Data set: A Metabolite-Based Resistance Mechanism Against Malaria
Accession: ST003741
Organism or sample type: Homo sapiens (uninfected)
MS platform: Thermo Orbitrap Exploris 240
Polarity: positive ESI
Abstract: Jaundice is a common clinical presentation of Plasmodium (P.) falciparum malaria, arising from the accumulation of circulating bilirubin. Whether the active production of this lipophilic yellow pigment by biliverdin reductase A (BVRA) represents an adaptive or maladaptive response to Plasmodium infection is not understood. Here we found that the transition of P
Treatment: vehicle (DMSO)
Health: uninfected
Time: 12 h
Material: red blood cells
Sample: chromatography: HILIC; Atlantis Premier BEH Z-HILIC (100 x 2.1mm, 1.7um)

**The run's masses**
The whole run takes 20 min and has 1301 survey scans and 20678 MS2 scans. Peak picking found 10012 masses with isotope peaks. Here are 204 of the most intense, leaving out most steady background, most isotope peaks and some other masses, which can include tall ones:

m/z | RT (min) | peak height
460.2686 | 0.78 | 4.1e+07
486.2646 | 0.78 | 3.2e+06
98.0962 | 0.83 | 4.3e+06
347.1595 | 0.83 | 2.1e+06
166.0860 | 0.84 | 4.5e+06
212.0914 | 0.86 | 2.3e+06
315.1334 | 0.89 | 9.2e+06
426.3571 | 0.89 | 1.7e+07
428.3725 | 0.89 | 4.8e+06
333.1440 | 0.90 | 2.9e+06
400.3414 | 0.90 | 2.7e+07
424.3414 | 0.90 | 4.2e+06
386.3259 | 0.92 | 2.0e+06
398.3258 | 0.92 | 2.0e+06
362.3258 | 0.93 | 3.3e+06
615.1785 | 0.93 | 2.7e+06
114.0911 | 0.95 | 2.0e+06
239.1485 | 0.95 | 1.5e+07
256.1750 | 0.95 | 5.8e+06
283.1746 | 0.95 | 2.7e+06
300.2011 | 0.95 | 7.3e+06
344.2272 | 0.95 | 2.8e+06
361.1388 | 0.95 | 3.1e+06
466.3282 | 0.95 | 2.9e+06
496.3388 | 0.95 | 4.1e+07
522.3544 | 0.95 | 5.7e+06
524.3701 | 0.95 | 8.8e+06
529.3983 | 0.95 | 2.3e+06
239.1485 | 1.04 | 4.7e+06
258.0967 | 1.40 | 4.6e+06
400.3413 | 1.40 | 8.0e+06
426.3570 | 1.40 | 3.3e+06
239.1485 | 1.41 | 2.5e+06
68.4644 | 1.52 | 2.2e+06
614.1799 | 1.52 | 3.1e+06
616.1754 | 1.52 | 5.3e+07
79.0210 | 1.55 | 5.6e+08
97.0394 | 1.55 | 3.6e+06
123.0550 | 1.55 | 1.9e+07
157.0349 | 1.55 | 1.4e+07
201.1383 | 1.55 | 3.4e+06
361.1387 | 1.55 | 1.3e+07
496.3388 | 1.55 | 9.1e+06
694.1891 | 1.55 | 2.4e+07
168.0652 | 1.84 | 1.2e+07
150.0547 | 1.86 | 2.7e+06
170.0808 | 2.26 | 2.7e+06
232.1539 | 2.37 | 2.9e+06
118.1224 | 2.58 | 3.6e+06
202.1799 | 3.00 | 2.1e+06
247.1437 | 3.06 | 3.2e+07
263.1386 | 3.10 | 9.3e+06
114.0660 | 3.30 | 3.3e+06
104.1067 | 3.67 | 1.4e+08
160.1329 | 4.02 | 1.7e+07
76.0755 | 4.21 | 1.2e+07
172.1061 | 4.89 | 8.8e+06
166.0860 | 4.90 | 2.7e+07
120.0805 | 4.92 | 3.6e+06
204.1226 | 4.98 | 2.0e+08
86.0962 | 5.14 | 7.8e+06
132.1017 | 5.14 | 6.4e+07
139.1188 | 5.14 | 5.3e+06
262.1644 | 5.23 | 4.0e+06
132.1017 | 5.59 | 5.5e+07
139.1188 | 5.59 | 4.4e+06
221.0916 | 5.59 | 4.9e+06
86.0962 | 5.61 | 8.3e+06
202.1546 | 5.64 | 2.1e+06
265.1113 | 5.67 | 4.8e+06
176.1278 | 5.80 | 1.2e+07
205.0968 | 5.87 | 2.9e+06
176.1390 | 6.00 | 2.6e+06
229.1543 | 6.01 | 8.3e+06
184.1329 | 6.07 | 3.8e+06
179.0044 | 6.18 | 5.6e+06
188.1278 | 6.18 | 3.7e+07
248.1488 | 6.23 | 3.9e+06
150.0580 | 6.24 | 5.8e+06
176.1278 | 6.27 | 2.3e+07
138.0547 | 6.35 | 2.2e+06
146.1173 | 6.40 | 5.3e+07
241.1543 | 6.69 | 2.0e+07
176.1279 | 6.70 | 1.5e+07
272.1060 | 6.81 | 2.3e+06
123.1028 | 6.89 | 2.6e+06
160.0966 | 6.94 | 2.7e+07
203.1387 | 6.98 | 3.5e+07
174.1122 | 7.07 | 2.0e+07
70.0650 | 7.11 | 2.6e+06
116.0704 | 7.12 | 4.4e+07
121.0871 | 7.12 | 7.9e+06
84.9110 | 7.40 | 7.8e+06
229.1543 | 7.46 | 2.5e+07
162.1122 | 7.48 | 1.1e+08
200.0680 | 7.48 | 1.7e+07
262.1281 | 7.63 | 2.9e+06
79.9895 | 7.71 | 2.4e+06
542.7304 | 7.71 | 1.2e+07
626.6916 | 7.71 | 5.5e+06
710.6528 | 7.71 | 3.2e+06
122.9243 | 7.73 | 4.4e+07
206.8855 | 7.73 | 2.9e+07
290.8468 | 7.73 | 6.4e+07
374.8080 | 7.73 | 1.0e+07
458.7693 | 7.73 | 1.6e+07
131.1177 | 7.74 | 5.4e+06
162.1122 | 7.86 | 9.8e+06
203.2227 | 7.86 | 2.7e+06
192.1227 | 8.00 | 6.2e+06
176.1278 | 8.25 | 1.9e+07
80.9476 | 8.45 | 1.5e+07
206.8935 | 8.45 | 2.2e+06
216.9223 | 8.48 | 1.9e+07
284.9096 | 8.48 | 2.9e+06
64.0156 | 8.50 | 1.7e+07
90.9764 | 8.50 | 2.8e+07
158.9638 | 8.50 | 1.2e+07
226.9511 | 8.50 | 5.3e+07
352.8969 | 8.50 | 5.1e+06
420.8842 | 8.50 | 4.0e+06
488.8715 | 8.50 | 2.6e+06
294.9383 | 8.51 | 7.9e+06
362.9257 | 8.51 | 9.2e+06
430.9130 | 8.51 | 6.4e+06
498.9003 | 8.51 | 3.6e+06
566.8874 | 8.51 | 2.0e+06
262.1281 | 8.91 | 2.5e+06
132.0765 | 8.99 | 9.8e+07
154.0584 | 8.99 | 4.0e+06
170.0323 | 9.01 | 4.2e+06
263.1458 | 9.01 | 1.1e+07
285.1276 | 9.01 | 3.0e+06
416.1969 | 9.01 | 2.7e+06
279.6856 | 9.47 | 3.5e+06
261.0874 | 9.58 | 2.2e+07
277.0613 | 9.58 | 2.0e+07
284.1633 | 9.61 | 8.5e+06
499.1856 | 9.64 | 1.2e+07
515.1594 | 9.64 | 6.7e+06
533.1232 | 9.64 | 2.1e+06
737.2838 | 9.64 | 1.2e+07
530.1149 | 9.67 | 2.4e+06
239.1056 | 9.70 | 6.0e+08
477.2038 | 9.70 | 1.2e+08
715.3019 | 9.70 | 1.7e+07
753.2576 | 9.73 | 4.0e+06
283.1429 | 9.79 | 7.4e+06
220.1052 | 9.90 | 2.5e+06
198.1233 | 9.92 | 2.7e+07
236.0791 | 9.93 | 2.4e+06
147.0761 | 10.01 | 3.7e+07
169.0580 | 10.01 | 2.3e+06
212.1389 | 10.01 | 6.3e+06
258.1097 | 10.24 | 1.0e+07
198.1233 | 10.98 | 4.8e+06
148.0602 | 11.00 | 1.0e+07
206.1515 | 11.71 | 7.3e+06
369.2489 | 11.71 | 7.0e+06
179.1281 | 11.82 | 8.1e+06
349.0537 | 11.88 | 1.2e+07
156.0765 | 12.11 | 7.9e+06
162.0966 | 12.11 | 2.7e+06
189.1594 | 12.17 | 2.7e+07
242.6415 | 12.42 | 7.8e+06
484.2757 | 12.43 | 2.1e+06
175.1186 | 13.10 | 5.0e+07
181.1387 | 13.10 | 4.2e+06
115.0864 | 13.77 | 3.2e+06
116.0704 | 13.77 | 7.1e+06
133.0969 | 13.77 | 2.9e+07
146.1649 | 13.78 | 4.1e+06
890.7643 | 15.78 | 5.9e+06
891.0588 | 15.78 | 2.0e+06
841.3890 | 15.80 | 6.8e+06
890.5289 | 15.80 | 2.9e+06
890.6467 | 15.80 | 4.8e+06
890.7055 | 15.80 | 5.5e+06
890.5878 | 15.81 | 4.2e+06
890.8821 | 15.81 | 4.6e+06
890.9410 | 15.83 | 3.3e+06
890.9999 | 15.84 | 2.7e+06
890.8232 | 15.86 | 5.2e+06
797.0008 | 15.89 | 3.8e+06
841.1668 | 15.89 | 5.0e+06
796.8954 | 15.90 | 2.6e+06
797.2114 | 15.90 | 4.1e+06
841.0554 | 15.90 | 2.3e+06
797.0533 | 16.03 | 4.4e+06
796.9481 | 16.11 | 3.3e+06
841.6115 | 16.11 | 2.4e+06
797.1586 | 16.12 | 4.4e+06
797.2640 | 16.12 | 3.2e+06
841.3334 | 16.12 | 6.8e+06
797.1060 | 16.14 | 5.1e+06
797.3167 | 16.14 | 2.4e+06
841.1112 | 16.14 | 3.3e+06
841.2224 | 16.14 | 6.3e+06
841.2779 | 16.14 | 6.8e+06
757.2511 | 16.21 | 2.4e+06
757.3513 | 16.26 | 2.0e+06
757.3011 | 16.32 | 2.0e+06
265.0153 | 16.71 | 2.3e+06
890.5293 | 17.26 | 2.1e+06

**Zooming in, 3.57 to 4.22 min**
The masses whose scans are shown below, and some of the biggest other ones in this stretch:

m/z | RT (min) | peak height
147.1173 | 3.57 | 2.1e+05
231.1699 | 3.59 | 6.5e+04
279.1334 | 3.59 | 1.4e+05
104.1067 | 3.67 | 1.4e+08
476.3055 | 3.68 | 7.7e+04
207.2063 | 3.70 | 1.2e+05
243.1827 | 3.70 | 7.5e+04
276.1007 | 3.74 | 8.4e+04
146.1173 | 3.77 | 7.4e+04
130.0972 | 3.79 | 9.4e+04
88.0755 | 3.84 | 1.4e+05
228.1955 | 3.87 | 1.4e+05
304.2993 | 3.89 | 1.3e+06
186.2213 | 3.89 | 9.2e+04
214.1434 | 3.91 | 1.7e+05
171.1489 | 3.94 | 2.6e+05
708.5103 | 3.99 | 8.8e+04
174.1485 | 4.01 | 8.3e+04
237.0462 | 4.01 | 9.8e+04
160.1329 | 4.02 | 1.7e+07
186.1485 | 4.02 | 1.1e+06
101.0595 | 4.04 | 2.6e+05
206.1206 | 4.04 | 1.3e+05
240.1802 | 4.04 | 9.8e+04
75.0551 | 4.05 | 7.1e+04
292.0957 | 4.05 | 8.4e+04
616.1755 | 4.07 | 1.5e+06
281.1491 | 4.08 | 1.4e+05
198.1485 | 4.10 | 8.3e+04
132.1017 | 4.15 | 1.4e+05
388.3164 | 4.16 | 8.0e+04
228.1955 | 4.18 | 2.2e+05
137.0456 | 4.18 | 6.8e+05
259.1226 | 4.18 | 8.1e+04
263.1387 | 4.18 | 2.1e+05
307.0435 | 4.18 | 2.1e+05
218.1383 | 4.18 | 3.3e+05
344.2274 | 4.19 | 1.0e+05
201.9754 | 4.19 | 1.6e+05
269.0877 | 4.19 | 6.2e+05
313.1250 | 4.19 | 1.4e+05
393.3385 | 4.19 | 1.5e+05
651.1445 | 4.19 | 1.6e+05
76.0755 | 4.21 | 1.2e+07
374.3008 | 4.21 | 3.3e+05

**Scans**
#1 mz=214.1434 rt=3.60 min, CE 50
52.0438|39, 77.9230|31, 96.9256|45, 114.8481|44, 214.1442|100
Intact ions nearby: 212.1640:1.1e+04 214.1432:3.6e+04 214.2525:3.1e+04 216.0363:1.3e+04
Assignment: Tentative composition C11H20NO3+. Much of the strong signal is not assigned to this ion.

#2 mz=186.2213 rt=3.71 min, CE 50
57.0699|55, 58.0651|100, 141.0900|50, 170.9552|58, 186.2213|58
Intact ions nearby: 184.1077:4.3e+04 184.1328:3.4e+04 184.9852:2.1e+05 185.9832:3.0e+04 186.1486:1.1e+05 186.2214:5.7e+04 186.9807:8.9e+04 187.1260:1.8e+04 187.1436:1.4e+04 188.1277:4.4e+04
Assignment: The ion is C12H28N+. Class: Organonitrogen compounds.
Fragment ions: m/z 57.0699 C4H9+; m/z 58.0651 C3H8N+; m/z 186.2213 C12H28N+ precursor

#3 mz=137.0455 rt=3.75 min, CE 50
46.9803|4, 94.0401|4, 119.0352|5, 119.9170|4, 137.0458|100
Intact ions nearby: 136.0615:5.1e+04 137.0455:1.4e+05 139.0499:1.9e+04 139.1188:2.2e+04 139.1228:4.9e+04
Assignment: Likely formula C5H4N4O ([M+H]+, ion C5H5N4O+).
Fragment ions: m/z 94.0401 C4H4N3+ loss of HNCO; m/z 119.0352 C5H3N4+ loss of H2O; m/z 137.0458 C5H5N4O+ precursor

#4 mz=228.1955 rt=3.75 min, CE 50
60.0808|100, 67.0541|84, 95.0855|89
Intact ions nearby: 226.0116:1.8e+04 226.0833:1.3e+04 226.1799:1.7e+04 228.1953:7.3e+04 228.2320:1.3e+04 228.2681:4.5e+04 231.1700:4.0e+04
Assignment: Likely formula C13H25NO2 ([M+H]+, ion C13H26NO2+).
Fragment ions: m/z 60.0808 C3H10N+; m/z 67.0541 C5H7+; m/z 95.0855 C7H11+

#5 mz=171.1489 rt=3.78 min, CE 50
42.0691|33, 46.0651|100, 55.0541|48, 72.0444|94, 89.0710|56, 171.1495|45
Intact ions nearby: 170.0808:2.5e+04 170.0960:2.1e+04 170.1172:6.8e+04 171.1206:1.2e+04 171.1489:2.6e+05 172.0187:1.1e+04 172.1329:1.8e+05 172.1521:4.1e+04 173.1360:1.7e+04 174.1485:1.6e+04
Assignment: Likely formula C9H18N2O ([M+H]+, ion C9H19N2O+). Class: Organic carbonic acids and derivatives.
Ranked candidates for C9H18N2O [M+H]+: 0.19 3-Cyclohexyl-1,1-dimethylurea, CN(C)C(=O)NC1CCCCC1; 0.81 none of these
Fragment ions: m/z 46.0651 C2H8N+; m/z 55.0541 C4H7+; m/z 72.0444 C3H6NO+ loss of C6H13N; m/z 89.0710 C3H9N2O+ loss of C6H10; m/z 171.1495 C9H19N2O+ precursor

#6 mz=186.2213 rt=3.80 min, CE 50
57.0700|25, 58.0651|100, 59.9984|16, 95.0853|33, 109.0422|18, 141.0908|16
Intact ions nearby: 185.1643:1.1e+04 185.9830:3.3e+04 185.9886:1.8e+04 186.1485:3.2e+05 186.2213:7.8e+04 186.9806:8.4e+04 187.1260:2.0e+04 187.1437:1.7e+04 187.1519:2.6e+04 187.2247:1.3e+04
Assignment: The ion is C12H28N+.
Fragment ions: m/z 57.0700 C4H9+; m/z 58.0651 C3H8N+

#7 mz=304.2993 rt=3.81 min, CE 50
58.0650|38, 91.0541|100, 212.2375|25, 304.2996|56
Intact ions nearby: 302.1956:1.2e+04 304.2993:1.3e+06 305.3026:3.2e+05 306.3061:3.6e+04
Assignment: [M]+ of C21H38N: Benzododecinium, CCCCCCCCCCCC[N+](C)(C)Cc1ccccc1, or an isomer much like it. Class: Benzene and substituted derivatives.
Fragment ions: m/z 58.0650 C3H8N+; m/z 91.0541 C7H7+; m/z 212.2375 C14H30N+ loss of C7H8; m/z 304.2996 C21H38N+ precursor

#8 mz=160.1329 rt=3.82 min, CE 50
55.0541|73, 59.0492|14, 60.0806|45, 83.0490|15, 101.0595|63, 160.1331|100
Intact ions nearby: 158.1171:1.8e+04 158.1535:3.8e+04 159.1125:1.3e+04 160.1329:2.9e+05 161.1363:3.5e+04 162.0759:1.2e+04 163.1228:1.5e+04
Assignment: The ion is C8H18NO2+.
Fragment ions: m/z 55.0541 C4H7+; m/z 59.0492 C3H7O+; m/z 60.0806 C3H10N+; m/z 83.0490 C5H7O+; m/z 101.0595 C5H9O2+ loss of C3H9N; m/z 160.1331 C8H18NO2+ precursor

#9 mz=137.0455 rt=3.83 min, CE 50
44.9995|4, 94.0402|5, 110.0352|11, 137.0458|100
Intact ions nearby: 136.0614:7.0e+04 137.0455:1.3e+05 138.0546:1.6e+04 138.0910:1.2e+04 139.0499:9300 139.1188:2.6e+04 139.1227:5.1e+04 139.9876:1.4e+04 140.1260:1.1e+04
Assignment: Likely formula C5H4N4O ([M+H]+, ion C5H5N4O+).
Ranked candidates for C5H4N4O [M+H]+: 0.37 Allopurinol, Oc1ncnc2n[nH]cc12; 0.11 1,8-dihydropurin-6-one, O=c1[nH]cnc2c1=NCN=2; 0.05 Hypoxanthine, Oc1ncnc2nc[nH]c12; 0.47 none of these
Fragment ions: m/z 94.0402 C4H4N3+ loss of HNCO; m/z 110.0352 C4H4N3O+ loss of HCN; m/z 137.0458 C5H5N4O+ precursor

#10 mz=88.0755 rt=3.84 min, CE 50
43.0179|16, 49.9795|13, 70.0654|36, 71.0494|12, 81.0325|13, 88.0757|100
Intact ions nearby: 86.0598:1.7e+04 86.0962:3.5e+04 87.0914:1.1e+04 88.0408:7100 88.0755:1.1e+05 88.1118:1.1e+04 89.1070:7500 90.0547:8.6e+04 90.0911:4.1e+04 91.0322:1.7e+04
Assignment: Likely formula C4H9NO ([M+H]+, ion C4H10NO+).
Ranked candidates for C4H9NO [M+H]+: 0.28 4-methyloxetan-2-amine, CC1CC(N)O1; 0.12 1-amino-2-methylcyclopropan-1-ol, CC1CC1(N)O; 0.08 2-aminobut-3-en-2-ol, C=CC(C)(N)O; 0.06 2-(1-Aziridinyl)ethanol, OCCN1CC1; 0.46 none of these
Fragment ions: m/z 43.0179 C2H3O+ loss of C2H7N; m/z 70.0654 C4H8N+ loss of H2O; m/z 71.0494 C4H7O+ loss of NH3; m/z 88.0757 C4H10NO+ precursor

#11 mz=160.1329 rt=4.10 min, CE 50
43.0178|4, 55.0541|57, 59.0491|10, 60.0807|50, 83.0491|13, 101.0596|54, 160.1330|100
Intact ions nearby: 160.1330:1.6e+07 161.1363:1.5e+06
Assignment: The ion is C8H18NO2+.
Fragment ions: m/z 43.0178 C2H3O+; m/z 55.0541 C4H7+; m/z 59.0491 C3H7O+; m/z 60.0807 C3H10N+; m/z 83.0491 C5H7O+; m/z 101.0596 C5H9O2+ loss of C3H9N; m/z 160.1330 C8H18NO2+ precursor

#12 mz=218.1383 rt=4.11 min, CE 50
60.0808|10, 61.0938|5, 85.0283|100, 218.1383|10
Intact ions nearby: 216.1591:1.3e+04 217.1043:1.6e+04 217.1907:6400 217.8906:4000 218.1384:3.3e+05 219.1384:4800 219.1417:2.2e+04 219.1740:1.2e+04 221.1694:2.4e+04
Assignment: The ion is C10H20NO4+.
Fragment ions: m/z 60.0808 C3H10N+; m/z 85.0283 C4H5O2+; m/z 218.1383 C10H20NO4+ precursor

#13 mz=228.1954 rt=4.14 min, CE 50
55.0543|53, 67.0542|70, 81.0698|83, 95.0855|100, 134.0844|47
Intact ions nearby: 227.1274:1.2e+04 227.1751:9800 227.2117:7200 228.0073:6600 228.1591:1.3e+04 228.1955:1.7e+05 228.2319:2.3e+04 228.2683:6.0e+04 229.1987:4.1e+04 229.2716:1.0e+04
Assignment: The ion is C13H26NO2+.
Fragment ions: m/z 55.0543 C4H7+; m/z 67.0542 C5H7+; m/z 81.0698 C6H9+; m/z 95.0855 C7H11+

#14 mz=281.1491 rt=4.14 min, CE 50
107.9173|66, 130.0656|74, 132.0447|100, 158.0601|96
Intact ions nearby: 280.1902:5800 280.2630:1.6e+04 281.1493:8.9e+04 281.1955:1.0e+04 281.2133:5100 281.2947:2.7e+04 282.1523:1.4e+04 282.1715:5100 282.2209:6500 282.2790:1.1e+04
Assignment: Tentative composition C14H21N2O4+.
Fragment ions: m/z 130.0656 C9H8N+; m/z 132.0447 C8H6NO+

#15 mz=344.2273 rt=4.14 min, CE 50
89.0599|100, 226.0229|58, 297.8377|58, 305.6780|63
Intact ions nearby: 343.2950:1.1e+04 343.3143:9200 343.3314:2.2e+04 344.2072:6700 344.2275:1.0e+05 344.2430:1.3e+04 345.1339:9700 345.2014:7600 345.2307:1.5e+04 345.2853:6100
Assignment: [M+NH4]+ of C14H30O8; best candidate, uncertain: heptaethylene glycol, OCCOCCOCCOCCOCCOCCOCCO. Much of the strong signal is not assigned to this ion.

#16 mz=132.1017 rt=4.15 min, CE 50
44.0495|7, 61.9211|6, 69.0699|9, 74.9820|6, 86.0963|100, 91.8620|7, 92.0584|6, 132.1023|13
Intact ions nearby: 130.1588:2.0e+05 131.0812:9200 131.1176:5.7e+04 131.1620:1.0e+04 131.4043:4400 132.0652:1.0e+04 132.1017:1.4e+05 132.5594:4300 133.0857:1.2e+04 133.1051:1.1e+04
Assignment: [M+H]+ of C6H13NO2; probably Leucine, CC(C)CC(N)C(=O)O or a near isomer. Class: Carboxylic acids and derivatives.
Fragment ions: m/z 44.0495 C2H6N+ loss of C4H8O2; m/z 69.0699 C5H9+ loss of CH5NO2; m/z 86.0963 C5H12N+ loss of CH2O2; m/z 132.1023 C6H14NO2+ precursor

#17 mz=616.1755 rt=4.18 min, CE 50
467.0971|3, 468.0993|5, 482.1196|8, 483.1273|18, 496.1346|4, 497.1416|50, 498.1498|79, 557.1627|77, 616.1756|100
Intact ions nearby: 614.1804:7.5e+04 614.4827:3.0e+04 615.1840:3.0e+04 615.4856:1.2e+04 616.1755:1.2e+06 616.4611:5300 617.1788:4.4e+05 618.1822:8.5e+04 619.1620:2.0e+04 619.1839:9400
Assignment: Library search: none. Candidate ion formulas, none certain: C28H30N3O13+ 0.11.

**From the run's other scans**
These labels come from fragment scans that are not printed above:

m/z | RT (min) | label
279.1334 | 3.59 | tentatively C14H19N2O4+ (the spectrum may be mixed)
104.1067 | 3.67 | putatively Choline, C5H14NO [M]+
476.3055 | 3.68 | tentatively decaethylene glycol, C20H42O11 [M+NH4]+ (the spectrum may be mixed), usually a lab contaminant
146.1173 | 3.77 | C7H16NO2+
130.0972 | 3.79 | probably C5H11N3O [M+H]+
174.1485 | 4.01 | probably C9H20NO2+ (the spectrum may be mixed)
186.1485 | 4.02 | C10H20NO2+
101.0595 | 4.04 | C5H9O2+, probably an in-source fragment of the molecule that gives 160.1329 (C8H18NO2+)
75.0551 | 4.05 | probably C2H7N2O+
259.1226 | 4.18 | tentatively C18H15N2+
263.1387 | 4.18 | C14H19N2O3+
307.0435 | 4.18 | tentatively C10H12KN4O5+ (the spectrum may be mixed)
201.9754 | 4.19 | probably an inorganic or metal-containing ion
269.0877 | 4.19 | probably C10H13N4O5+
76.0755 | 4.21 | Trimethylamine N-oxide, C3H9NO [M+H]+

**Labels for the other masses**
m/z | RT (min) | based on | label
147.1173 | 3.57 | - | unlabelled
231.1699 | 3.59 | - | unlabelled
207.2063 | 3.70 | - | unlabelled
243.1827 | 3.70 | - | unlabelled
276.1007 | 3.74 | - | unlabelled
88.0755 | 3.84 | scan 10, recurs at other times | probably C4H9NO [M+H]+ (perhaps background, or a peak's tail)
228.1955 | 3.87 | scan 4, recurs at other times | probably C13H25NO2 [M+H]+ (perhaps background, or a peak's tail)
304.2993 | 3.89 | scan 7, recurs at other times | Benzododecinium or an isomer, C21H38N [M]+, usually a lab contaminant (perhaps background, or a peak's tail)
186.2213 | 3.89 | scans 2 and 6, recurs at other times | C12H28N+ (perhaps background, or a peak's tail)
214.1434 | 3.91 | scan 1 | tentatively C11H20NO3+ (the spectrum may be mixed)
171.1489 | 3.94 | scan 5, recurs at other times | probably C9H18N2O [M+H]+ (perhaps background, or a peak's tail)
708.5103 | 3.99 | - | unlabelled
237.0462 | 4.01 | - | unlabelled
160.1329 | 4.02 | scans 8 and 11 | C8H18NO2+
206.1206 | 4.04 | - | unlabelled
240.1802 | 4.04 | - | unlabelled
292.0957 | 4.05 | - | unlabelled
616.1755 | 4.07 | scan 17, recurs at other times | unlabelled (perhaps background, or a peak's tail)
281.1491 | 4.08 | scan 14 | tentatively C14H21N2O4+
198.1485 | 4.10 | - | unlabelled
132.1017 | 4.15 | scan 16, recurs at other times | likely Leucine or an isomer, C6H13NO2 [M+H]+ (perhaps background, or a peak's tail)
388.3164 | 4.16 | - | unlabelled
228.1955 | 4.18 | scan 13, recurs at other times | C13H26NO2+ (perhaps background, or a peak's tail)
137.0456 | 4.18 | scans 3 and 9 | probably C5H4N4O [M+H]+
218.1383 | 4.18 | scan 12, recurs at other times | C10H20NO4+ (perhaps background, or a peak's tail)
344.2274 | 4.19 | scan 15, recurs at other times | tentatively heptaethylene glycol, C14H30O8 [M+NH4]+ (the spectrum may be mixed), usually a lab contaminant (perhaps background, or a peak's tail)
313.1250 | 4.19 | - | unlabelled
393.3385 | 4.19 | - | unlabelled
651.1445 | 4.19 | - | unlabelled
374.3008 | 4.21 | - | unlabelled